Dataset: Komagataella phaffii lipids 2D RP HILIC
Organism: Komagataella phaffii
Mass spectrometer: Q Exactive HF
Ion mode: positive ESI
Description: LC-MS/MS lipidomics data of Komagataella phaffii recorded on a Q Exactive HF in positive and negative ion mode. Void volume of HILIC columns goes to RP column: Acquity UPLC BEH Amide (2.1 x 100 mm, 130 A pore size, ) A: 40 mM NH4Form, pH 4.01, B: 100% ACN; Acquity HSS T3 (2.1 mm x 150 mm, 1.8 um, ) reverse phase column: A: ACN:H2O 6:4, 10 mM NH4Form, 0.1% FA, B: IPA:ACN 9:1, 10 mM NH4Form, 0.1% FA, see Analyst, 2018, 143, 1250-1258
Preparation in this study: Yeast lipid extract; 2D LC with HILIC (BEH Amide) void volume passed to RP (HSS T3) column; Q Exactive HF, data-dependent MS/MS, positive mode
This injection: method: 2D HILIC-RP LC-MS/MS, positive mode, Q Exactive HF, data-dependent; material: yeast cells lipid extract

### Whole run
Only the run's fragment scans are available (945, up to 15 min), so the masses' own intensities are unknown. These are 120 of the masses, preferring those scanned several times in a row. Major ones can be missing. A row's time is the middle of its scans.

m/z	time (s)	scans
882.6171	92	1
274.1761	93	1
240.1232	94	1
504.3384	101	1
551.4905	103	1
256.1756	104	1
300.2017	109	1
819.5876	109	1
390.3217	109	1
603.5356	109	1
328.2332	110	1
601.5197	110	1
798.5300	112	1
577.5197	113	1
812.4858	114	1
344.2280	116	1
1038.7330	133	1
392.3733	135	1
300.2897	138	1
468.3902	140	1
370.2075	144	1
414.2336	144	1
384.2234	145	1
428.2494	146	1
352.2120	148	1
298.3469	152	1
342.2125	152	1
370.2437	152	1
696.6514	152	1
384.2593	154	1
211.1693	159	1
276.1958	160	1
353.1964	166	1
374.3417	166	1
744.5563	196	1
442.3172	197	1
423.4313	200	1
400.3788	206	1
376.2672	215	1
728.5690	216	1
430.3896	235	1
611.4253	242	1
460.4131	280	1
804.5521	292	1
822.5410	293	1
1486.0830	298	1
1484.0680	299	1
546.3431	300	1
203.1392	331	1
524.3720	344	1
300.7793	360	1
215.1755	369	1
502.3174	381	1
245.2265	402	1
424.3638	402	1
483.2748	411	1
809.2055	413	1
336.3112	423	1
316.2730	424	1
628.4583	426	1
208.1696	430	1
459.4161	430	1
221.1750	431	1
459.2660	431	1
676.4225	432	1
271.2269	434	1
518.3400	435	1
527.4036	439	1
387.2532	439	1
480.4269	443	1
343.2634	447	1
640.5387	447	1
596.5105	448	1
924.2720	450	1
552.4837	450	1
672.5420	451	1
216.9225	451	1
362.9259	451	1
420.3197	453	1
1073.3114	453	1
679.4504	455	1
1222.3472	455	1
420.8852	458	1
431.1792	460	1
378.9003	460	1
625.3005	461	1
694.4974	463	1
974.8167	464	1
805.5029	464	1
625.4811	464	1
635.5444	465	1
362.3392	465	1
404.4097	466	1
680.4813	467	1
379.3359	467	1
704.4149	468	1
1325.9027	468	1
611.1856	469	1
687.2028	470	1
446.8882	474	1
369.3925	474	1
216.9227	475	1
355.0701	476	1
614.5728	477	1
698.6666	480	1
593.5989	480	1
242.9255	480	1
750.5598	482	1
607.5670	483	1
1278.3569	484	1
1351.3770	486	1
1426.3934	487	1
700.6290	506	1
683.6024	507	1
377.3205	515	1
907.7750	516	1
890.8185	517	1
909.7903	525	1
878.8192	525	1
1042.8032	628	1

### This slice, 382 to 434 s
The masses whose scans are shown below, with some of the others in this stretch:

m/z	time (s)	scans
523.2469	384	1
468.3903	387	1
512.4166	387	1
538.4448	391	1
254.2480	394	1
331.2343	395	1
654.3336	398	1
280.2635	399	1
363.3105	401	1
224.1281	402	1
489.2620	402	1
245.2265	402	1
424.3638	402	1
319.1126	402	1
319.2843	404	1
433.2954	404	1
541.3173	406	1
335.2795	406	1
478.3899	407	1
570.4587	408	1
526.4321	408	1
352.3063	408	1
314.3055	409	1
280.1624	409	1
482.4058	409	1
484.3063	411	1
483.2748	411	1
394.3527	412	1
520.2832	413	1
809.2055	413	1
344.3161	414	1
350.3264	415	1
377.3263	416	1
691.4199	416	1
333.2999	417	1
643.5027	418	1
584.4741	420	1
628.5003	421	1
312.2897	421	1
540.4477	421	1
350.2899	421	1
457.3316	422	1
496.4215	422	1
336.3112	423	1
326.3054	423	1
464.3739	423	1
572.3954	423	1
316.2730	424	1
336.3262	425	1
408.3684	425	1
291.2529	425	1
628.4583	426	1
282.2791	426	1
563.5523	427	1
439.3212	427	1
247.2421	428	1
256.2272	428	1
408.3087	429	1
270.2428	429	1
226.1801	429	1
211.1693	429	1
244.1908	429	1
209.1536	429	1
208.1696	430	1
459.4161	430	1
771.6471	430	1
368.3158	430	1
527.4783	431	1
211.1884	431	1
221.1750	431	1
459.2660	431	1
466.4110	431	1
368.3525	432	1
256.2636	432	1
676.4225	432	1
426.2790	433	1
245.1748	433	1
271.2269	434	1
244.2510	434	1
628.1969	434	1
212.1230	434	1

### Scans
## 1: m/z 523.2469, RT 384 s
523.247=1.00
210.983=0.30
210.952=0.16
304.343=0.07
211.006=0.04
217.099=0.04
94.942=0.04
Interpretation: Ion formula probably C29H40KO6+. Another ion of the same compound would help confirm this.

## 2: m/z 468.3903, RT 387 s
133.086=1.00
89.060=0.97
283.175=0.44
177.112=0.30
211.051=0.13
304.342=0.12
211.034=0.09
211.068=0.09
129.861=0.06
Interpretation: C24H54NO7+; most likely C24H50O7 as [M+NH4]+. No structure assigned. Likely class: Organooxygen compounds.
Assigned peaks:
  283.175 = C12H27O7+ loss of C12H27N
Chance of each structure for C24H50O7 [M+NH4]+:
  15% Hexaethylene glycol monododecyl ether, CCCCCCCCCCCCOCCOCCOCCOCCOCCOCCO
  5% CCCCCCCCCCC(C)OCCOCCOCCOCCOCCOCCO (in silico)
  4% CCCCCCCC(CCCC)OCCOCCOCCOCCOCCOCCO
  76% other

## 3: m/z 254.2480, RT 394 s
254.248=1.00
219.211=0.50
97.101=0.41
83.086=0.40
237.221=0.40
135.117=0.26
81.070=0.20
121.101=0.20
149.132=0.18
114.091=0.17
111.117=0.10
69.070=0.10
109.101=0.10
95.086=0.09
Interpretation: C16H32NO+; most likely C16H31NO as [M+H]+. No structure assigned. Likely class: Fatty Acyls.
Assigned peaks:
  69.070 = C5H9+ loss of C11H23NO
  81.070 = C6H9+ loss of C10H23NO
  83.086 = C6H11+ loss of C10H21NO
  95.086 = C7H11+ loss of C9H21NO
  97.101 = C7H13+ loss of C9H19NO
  109.101 = C8H13+ loss of C8H19NO
  111.117 = C8H15+ loss of C8H17NO
  114.091 = C6H12NO+ loss of C10H20
  121.101 = C9H13+
  135.117 = C10H15+
  219.211 = C16H27+ loss of H2O + NH3
  237.221 = C16H29O+ loss of NH3
  254.248 = precursor

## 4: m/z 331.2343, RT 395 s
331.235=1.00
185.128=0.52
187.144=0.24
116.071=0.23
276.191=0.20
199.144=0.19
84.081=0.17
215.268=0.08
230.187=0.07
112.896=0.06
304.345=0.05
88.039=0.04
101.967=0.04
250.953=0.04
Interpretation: Ion formula probably C15H31N4O4+.
Assigned peaks:
  84.081 = C5H10N+
  88.039 = C3H6NO2+
  116.071 = C5H10NO2+
  185.128 = C9H17N2O2+ loss of C6H14N2O2
  187.144 = C9H19N2O2+ loss of C6H12N2O2
  199.144 = C10H19N2O2+ loss of C5H12N2O2
  230.187 = C11H24N3O2+ loss of C4H7NO2
  276.191 = C12H26N3O4+ loss of C3H5N
  331.235 = precursor

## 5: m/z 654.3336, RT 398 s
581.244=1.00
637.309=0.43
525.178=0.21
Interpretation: Ion formula probably C33H54NO8P2+.
Assigned peaks:
  525.178 = C25H35O8P2+ loss of C8H19N
  581.244 = C29H43O8P2+ loss of C4H11N
Chance of each structure for C33H50O8P2 [M+NH4]+:
  33% CC(C)(C)c1ccc(OP2(=O)OCC3(CO2)COP(=O)(Oc2ccc(C(C)(C)C)cc2C(C)(C)C)OC3)c(C(C)(C)C)c1
  67% other

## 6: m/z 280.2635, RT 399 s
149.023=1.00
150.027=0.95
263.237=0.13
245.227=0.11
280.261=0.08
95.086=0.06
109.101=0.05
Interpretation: Ion formula probably C18H34NO+. Much of the strong signal is not assigned to this ion.

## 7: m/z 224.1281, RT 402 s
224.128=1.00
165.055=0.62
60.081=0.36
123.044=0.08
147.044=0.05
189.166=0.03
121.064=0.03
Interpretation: [M]+ of C12H18NO3, probably tyrosine betaine, C[N+](C)(C)C(Cc1ccc(O)cc1)C(=O)O. Likely class: Carboxylic acids and derivatives.
Assigned peaks:
  60.081 = C3H10N+ protonated trimethylamine
  121.064 = C8H9O+ loss of C4H9NO2
  123.044 = C7H7O2+ loss of C5H11NO
  147.044 = C9H7O2+
  165.055 = C9H9O3+ (piece *C(Cc1ccc(O)cc1)C(=O)O)
  224.128 = precursor
Chance of each structure for C12H18NO3 [M]+:
  73% tyrosine betaine, C[N+](C)(C)C(Cc1ccc(O)cc1)C(=O)O
  27% other

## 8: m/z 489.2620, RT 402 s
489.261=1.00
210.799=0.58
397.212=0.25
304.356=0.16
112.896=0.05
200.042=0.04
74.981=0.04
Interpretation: Ion formula probably C29H38NaO5+. Another ion of the same compound would help confirm this.

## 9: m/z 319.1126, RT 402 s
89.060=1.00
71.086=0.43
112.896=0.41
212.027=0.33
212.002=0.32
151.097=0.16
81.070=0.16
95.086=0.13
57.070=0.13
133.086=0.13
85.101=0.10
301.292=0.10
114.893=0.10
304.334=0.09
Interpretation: By mass alone: 133.086 C6H13O3+, 95.086 C7H11+, 89.060 C4H9O2+, 85.101 C6H13+, 81.070 C6H9+, 71.086 C5H11+, 57.070 C4H9+. Often a marker: 89.060 (polyethylene glycol unit); isomers are possible. Formula: undetermined. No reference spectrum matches.

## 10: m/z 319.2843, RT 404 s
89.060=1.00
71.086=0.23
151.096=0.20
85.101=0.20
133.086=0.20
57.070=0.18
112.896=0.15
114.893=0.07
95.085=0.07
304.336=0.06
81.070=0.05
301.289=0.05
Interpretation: C18H39O4+; most likely C18H38O4 as [M+H]+. No structure assigned. Likely class: Organooxygen compounds.
Assigned peaks:
  57.070 = C4H9+
  71.086 = C5H11+
  81.070 = C6H9+
  85.101 = C6H13+
  95.085 = C7H11+
  151.096 = C6H15O4+ loss of C12H24

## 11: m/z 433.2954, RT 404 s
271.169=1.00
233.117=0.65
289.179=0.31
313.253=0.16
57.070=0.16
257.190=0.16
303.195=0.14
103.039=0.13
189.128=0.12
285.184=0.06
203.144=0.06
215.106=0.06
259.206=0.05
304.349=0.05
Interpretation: Ion formula probably C26H41O5+.
Assigned peaks:
  57.070 = C4H9+
  103.039 = C4H7O3+
  189.128 = C13H17O+
  203.144 = C14H19O+
  215.106 = C14H15O2+
  233.117 = C14H17O3+
  257.190 = C18H25O+ loss of C8H16O4
  259.206 = C18H27O+ loss of C8H14O4
  271.169 = C18H23O2+ loss of C8H18O3
  285.184 = C19H25O2+ loss of C7H16O3
  289.179 = C18H25O3+ loss of C8H16O2
  303.195 = C19H27O3+ loss of C7H14O2
  313.253 = C22H33O+ loss of C4H8O4

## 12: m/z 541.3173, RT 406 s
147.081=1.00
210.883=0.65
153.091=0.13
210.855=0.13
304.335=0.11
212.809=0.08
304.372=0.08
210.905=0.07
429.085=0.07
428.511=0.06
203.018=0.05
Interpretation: [M+H]+ of C32H44O7; best candidate, uncertain: Ciclesonide, CC(C)C(=O)OCC(=O)C12OC(C3CCCCC3)OC1CC1C3CCC4=CC(=O)C=CC4(C)C3C(O)CC12C. Likely class: Steroids and steroid derivatives.
Assigned peaks:
  147.081 = C10H11O+
  153.091 = C9H13O2+
Chance of each structure for C32H44O7 [M+H]+:
  68% Ciclesonide, CC(C)C(=O)OCC(=O)C12OC(C3CCCCC3)OC1CC1C3CCC4=CC(=O)C=CC4(C)C3C(O)CC12C
  32% other

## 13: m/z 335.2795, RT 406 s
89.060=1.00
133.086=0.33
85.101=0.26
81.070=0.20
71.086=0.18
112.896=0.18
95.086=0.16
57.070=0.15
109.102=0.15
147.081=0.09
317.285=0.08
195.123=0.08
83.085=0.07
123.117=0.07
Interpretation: Tentatively 2-[2-[2-(2-decoxyethoxy)ethoxy]ethoxy]ethanol, CCCCCCCCCCOCCOCCOCCOCCO or a related isomer (C18H38O5, [M+H]+). Likely class: Organooxygen compounds.
Assigned peaks:
  57.070 = C4H9+
  71.086 = C5H11+
  81.070 = C6H9+
  83.085 = C6H11+
  85.101 = C6H13+
  95.086 = C7H11+
  109.102 = C8H13+
  123.117 = C9H15+
  195.123 = C8H19O5+ loss of C10H20
Chance of each structure for C18H38O5 [M+H]+:
  38% 2-[2-[2-(2-decoxyethoxy)ethoxy]ethoxy]ethanol, CCCCCCCCCCOCCOCCOCCOCCO
  62% other

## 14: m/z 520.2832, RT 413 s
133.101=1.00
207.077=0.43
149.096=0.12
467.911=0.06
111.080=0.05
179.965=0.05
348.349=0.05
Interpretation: By mass alone: 149.096 C10H13O+, 133.101 C10H13+, 111.080 C7H11O+. Formula: undetermined. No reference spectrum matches.

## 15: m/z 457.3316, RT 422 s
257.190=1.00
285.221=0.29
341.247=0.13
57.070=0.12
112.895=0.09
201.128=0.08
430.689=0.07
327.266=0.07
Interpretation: Ion formula probably C29H45O4+.
Assigned peaks:
  57.070 = C4H9+
  201.128 = C14H17O+
  257.190 = C18H25O+
  285.221 = C20H29O+ loss of C9H16O3
  341.247 = C23H33O2+ loss of C6H12O2

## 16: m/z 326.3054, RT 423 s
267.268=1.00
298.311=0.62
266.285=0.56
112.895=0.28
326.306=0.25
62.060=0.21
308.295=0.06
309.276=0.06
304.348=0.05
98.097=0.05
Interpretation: C20H40NO2+; most likely C20H39NO2 as [M+H]+. No structure assigned.
Assigned peaks:
  62.060 = C2H8NO+
  98.097 = C6H12N+
  266.285 = C18H36N+ loss of C2H4O2
  267.268 = C18H35O+ loss of C2H5NO
  298.311 = C19H40NO+ loss of CO
  308.295 = C20H38NO+ loss of H2O
  326.306 = precursor

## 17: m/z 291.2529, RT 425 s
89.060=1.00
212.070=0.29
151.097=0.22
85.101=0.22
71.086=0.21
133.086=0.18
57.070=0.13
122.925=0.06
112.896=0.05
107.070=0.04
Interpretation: C16H35O4+; most likely C16H34O4 as [M+H]+. No structure assigned. Likely class: Organooxygen compounds.
Assigned peaks:
  57.070 = C4H9+
  71.086 = C5H11+
  85.101 = C6H13+
  107.070 = C4H11O3+ loss of C12H24O
  151.097 = C6H15O4+ loss of C10H20

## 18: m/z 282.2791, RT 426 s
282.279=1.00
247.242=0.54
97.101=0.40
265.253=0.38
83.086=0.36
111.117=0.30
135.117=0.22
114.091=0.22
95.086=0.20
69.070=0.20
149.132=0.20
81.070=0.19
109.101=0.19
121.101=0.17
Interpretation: Ion formula C18H36NO+; adduct and structure open. Likely class: Fatty Acyls.
Assigned peaks:
  69.070 = C5H9+
  81.070 = C6H9+
  83.086 = C6H11+ loss of C12H25NO
  95.086 = C7H11+ loss of C11H25NO
  97.101 = C7H13+ loss of C11H23NO
  109.101 = C8H13+ loss of C10H23NO
  111.117 = C8H15+ loss of C10H21NO
  114.091 = C6H12NO+ loss of C12H24
  121.101 = C9H13+
  135.117 = C10H15+
  149.132 = C11H17+
  247.242 = C18H31+ loss of H2O + NH3
  265.253 = C18H33O+ loss of NH3
  282.279 = precursor

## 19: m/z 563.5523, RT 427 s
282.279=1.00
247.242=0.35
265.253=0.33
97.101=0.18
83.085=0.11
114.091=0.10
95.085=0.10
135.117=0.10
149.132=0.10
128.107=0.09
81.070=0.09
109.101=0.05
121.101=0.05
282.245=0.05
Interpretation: Ion formula C36H71N2O2+; adduct and structure open. Likely class: Fatty Acyls.
Assigned peaks:
  81.070 = C6H9+
  83.085 = C6H11+
  95.085 = C7H11+
  97.101 = C7H13+
  109.101 = C8H13+
  114.091 = C6H12NO+
  121.101 = C9H13+
  128.107 = C7H14NO+
  135.117 = C10H15+
  149.132 = C11H17+
  247.242 = C18H31+
  265.253 = C18H33O+
  282.279 = C18H36NO+

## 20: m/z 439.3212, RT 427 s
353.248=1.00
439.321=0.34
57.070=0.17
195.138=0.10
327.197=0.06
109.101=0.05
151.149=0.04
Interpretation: Ion formula C29H43O3+; adduct and structure open.
Assigned peaks:
  57.070 = C4H9+
  109.101 = C8H13+
  151.149 = C11H19+
  195.138 = C12H19O2+
  327.197 = C21H27O3+ loss of C8H16
  353.248 = C24H33O2+ loss of C5H10O
  439.321 = precursor

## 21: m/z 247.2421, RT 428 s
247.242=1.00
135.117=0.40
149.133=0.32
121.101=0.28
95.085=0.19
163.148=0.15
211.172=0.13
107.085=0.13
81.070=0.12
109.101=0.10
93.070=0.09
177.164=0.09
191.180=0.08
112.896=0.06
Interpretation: Ion formula C18H31+; adduct and structure open. Possibly formed in the source.
Assigned peaks:
  81.070 = C6H9+ loss of C12H22
  93.070 = C7H9+ loss of C11H22
  95.085 = C7H11+ loss of C11H20
  107.085 = C8H11+ loss of C10H20
  109.101 = C8H13+ loss of C10H18
  121.101 = C9H13+ loss of C9H18
  135.117 = C10H15+ loss of C8H16
  149.133 = C11H17+ loss of C7H14
  163.148 = C12H19+ loss of C6H12
  177.164 = C13H21+ loss of C5H10
  191.180 = C14H23+ loss of C4H8
  247.242 = precursor

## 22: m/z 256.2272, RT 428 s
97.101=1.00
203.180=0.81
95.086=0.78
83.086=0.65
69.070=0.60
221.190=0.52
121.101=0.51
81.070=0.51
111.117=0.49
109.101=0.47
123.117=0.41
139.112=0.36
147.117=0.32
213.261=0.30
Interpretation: Ion formula C15H30NO2+; adduct and structure open.
Assigned peaks:
  69.070 = C5H9+ loss of C10H21NO2
  81.070 = C6H9+ loss of C9H21NO2
  83.086 = C6H11+ loss of C9H19NO2
  95.086 = C7H11+ loss of C8H19NO2
  97.101 = C7H13+ loss of C8H17NO2
  109.101 = C8H13+ loss of C7H17NO2
  111.117 = C8H15+ loss of C7H15NO2
  121.101 = C9H13+
  123.117 = C9H15+ loss of C6H15NO2
  139.112 = C9H15O+ loss of C6H15NO
  203.180 = C15H23+ loss of 2 H2O + NH3
  221.190 = C15H25O+ loss of H2O + NH3

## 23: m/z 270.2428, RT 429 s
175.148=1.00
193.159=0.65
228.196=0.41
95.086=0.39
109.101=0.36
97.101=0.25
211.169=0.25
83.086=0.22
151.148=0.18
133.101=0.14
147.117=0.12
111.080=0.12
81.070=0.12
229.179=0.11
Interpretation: Ion formula C16H32NO2+; adduct and structure open.
Assigned peaks:
  81.070 = C6H9+ loss of C10H23NO2
  83.086 = C6H11+ loss of C10H21NO2
  95.086 = C7H11+ loss of C9H21NO2
  97.101 = C7H13+ loss of C9H19NO2
  109.101 = C8H13+ loss of C8H19NO2
  111.080 = C7H11O+ loss of C9H21NO
  133.101 = C10H13+
  147.117 = C11H15+
  151.148 = C11H19+ loss of C5H13NO2
  175.148 = C13H19+
  193.159 = C13H21O+
  211.169 = C13H23O2+ loss of C3H9N
  228.196 = C13H26NO2+ loss of C3H6

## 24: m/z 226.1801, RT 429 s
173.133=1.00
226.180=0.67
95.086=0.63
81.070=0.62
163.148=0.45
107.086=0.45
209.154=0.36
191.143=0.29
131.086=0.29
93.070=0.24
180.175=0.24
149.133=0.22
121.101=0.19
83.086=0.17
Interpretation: Ion formula C13H24NO2+; adduct and structure open.
Assigned peaks:
  81.070 = C6H9+ loss of C7H15NO2
  83.086 = C6H11+ loss of C7H13NO2
  93.070 = C7H9+ loss of C6H15NO2
  95.086 = C7H11+ loss of C6H13NO2
  107.086 = C8H11+ loss of C5H13NO2
  121.101 = C9H13+ loss of C4H11NO2
  131.086 = C10H11+
  149.133 = C11H17+ loss of C2H7NO2
  163.148 = C12H19+ loss of CH5NO2
  173.133 = C13H17+ loss of 2 H2O + NH3
  180.175 = C12H22N+ loss of CH2O2
  191.143 = C13H19O+ loss of H2O + NH3
  209.154 = C13H21O2+ loss of NH3
  226.180 = precursor

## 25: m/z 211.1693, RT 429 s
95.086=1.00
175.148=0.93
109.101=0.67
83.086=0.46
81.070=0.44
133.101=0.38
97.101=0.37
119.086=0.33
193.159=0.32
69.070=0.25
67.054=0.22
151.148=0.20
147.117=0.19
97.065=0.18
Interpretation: Ion formula C13H23O2+; adduct and structure open.
Assigned peaks:
  67.054 = C5H7+ loss of C8H16O2
  69.070 = C5H9+ loss of C8H14O2
  81.070 = C6H9+ loss of C7H14O2
  83.086 = C6H11+ loss of C7H12O2
  95.086 = C7H11+ loss of C6H12O2
  97.065 = C6H9O+ loss of C7H14O
  97.101 = C7H13+ loss of C6H10O2
  109.101 = C8H13+ loss of C5H10O2
  133.101 = C10H13+
  147.117 = C11H15+
  151.148 = C11H19+ loss of C2H4O2
  175.148 = C13H19+ loss of 2 H2O
  193.159 = C13H21O+ loss of H2O

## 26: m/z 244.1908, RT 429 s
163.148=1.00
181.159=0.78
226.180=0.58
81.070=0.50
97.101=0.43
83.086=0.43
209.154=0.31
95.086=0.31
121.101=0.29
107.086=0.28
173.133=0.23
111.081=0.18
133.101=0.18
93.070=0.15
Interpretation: Ion formula C13H26NO3+; adduct and structure open. Likely class: Fatty Acyls.
Assigned peaks:
  81.070 = C6H9+ loss of C7H17NO3
  83.086 = C6H11+ loss of C7H15NO3
  93.070 = C7H9+
  95.086 = C7H11+ loss of C6H15NO3
  97.101 = C7H13+ loss of C6H13NO3
  107.086 = C8H11+
  111.081 = C7H11O+ loss of C6H15NO2
  121.101 = C9H13+
  133.101 = C10H13+
  163.148 = C12H19+
  173.133 = C13H17+
  181.159 = C12H21O+ loss of CH5NO2
  209.154 = C13H21O2+ loss of H2O + NH3
  226.180 = C13H24NO2+ loss of H2O

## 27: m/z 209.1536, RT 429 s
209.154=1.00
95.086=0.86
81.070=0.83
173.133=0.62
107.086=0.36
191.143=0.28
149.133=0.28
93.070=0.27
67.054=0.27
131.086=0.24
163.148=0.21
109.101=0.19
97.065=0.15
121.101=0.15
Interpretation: Ion formula C13H21O2+; adduct and structure open.
Assigned peaks:
  67.054 = C5H7+ loss of C8H14O2
  81.070 = C6H9+ loss of C7H12O2
  93.070 = C7H9+ loss of C6H12O2
  95.086 = C7H11+ loss of C6H10O2
  97.065 = C6H9O+ loss of C7H12O
  107.086 = C8H11+ loss of C5H10O2
  109.101 = C8H13+ loss of C5H8O2
  121.101 = C9H13+ loss of C4H8O2
  131.086 = C10H11+
  149.133 = C11H17+ loss of C2H4O2
  163.148 = C12H19+ loss of CH2O2
  173.133 = C13H17+ loss of 2 H2O
  191.143 = C13H19O+ loss of H2O
  209.154 = precursor

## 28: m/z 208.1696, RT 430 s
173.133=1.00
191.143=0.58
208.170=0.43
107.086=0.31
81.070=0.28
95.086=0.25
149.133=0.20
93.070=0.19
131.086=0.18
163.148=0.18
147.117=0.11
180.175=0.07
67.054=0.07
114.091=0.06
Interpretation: Ion formula C13H22NO+; adduct and structure open.
Assigned peaks:
  67.054 = C5H7+ loss of C8H15NO
  81.070 = C6H9+ loss of C7H13NO
  93.070 = C7H9+ loss of C6H13NO
  95.086 = C7H11+ loss of C6H11NO
  107.086 = C8H11+ loss of C5H11NO
  114.091 = C6H12NO+ loss of C7H10
  131.086 = C10H11+
  147.117 = C11H15+ loss of C2H7NO
  149.133 = C11H17+ loss of C2H5NO
  163.148 = C12H19+ loss of CH3NO
  173.133 = C13H17+ loss of H2O + NH3
  180.175 = C12H22N+ loss of CO
  191.143 = C13H19O+ loss of NH3
  208.170 = precursor

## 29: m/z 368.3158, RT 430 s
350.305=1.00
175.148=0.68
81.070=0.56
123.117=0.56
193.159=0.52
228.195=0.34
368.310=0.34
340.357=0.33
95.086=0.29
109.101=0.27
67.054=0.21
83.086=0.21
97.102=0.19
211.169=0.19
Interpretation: Ion formula C22H42NO3+; adduct and structure open.
Assigned peaks:
  67.054 = C5H7+
  81.070 = C6H9+
  83.086 = C6H11+
  95.086 = C7H11+
  97.102 = C7H13+
  109.101 = C8H13+
  123.117 = C9H15+
  175.148 = C13H19+
  193.159 = C13H21O+ loss of C9H21NO2
  211.169 = C13H23O2+ loss of C9H19NO
  228.195 = C13H26NO2+ loss of C9H16O
  350.305 = C22H40NO2+ loss of H2O

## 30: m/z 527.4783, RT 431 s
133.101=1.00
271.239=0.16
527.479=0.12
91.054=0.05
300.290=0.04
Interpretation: Ion formula probably C31H63N2O4+.
Assigned peaks:
  91.054 = C7H7+
  133.101 = C10H13+
  271.239 = C15H31N2O2+
  300.290 = C18H38NO2+
  527.479 = precursor

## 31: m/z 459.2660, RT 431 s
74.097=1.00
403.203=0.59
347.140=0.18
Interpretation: Neutral losses: C4H8 to 403.203. By mass alone: 74.097 C4H12N+. Formula: undetermined. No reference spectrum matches.

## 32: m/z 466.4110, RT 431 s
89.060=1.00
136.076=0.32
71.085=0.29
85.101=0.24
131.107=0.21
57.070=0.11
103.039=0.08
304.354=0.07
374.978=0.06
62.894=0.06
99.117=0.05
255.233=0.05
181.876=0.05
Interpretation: Ion formula probably C25H56NO6+. Likely class: Organooxygen compounds.
Assigned peaks:
  57.070 = C4H9+
  71.085 = C5H11+
  85.101 = C6H13+
  99.117 = C7H15+
  103.039 = C4H7O3+
  131.107 = C7H15O2+
  255.233 = C16H31O2+

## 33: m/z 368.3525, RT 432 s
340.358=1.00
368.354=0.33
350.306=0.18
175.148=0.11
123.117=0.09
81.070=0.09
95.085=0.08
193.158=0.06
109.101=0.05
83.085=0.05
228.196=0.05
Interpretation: Ion formula probably C23H46NO2+.
Assigned peaks:
  81.070 = C6H9+
  83.085 = C6H11+
  95.085 = C7H11+
  109.101 = C8H13+
  123.117 = C9H15+
  175.148 = C13H19+
  193.158 = C13H21O+
  228.196 = C13H26NO2+ loss of C10H20
  340.358 = C22H46NO+ loss of CO
  368.354 = precursor

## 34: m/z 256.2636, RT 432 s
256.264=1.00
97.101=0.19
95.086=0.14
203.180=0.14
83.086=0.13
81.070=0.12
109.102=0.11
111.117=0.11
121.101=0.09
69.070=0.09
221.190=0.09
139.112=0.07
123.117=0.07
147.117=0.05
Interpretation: Ion formula C16H34NO+; adduct and structure open.
Assigned peaks:
  69.070 = C5H9+ loss of C11H25NO
  81.070 = C6H9+
  83.086 = C6H11+ loss of C10H23NO
  95.086 = C7H11+
  97.101 = C7H13+ loss of C9H21NO
  109.102 = C8H13+
  111.117 = C8H15+ loss of C8H19NO
  121.101 = C9H13+
  123.117 = C9H15+
  139.112 = C9H15O+
  256.264 = precursor

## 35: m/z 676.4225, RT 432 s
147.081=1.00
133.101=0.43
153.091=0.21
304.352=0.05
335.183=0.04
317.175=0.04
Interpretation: By mass alone: 153.091 C9H13O2+, 133.101 C10H13+. Ranked ion formulas (unconfirmed): C41H58NO7+, score 0.34. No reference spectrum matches.

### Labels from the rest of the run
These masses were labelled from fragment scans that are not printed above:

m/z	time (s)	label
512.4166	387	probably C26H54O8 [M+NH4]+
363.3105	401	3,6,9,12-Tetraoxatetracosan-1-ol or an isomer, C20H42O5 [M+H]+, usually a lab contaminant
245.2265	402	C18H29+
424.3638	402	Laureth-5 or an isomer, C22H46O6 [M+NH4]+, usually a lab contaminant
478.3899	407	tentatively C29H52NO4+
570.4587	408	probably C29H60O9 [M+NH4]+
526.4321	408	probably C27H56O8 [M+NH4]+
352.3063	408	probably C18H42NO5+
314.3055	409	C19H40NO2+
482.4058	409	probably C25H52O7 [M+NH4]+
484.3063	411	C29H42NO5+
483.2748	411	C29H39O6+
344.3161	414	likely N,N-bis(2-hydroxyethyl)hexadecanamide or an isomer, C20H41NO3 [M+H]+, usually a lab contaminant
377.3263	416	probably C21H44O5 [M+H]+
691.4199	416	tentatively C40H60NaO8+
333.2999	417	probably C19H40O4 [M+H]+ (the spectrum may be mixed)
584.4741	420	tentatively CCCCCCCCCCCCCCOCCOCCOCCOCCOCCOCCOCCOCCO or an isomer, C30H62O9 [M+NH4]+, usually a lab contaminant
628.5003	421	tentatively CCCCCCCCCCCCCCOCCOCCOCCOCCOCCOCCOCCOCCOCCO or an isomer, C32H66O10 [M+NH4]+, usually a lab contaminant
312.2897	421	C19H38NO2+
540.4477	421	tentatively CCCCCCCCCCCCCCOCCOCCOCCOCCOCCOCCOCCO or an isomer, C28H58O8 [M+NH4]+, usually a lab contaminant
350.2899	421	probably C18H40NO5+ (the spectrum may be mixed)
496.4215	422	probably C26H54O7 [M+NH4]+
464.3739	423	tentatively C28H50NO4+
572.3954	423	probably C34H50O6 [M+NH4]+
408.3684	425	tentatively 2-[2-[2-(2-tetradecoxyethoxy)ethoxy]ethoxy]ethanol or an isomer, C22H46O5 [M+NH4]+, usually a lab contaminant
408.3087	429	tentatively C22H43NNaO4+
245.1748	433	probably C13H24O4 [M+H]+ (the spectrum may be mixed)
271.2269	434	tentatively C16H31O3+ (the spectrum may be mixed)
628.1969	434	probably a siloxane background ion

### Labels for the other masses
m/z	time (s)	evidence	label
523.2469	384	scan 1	tentatively C29H40KO6+
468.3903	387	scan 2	probably C24H50O7 [M+NH4]+
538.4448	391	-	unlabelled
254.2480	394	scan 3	probably C16H31NO [M+H]+
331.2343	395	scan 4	tentatively C15H31N4O4+
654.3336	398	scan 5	tentatively C33H54NO8P2+
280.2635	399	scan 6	tentatively C18H34NO+ (the spectrum may be mixed)
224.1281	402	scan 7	likely tyrosine betaine, C12H18NO3 [M]+
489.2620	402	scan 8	tentatively C29H38NaO5+
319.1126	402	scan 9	unlabelled
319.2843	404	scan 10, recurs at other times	probably C18H38O4 [M+H]+ (perhaps background, or a peak's tail)
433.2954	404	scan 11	tentatively C26H41O5+
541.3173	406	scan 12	tentatively Ciclesonide, C32H44O7 [M+H]+
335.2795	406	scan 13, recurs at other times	tentatively 2-[2-[2-(2-decoxyethoxy)ethoxy]ethoxy]ethanol or an isomer, C18H38O5 [M+H]+, usually a lab contaminant (perhaps background, or a peak's tail)
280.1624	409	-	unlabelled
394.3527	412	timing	probably [M+NH4]+ of the molecule that gives 377.3263 (C21H44O5)
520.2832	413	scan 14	unlabelled
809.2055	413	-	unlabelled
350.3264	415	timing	probably [M+NH4]+ of the molecule that gives 333.2999 (C19H40O4)
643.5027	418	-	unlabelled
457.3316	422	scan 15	tentatively C29H45O4+
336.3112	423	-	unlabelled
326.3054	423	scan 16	probably C20H39NO2 [M+H]+
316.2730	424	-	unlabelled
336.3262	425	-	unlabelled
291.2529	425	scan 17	probably C16H34O4 [M+H]+
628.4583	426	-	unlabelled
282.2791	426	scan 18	C18H36NO+
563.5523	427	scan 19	C36H71N2O2+
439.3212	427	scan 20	C29H43O3+
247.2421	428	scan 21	C18H31+
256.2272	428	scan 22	C15H30NO2+
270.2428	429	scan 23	C16H32NO2+
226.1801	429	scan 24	C13H24NO2+
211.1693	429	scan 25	C13H23O2+
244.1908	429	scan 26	C13H26NO3+
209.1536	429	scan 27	C13H21O2+
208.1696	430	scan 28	C13H22NO+
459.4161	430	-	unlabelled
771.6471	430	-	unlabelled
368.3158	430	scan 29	C22H42NO3+
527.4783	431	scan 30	tentatively C31H63N2O4+
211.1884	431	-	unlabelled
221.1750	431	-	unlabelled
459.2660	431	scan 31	unlabelled
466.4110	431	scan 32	tentatively C25H56NO6+
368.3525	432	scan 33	tentatively C23H46NO2+
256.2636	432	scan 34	C16H34NO+
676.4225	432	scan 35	unlabelled
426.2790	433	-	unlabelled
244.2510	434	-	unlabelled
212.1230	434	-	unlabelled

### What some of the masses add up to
- At 416 s, 2 masses probably come from one molecule, C21H44O5: 377.3263 [M+H]+ and 394.3527 [M+NH4]+.
- At 417 s, 2 masses probably come from one molecule, C19H40O4: 333.2999 [M+H]+ and 350.3264 [M+NH4]+.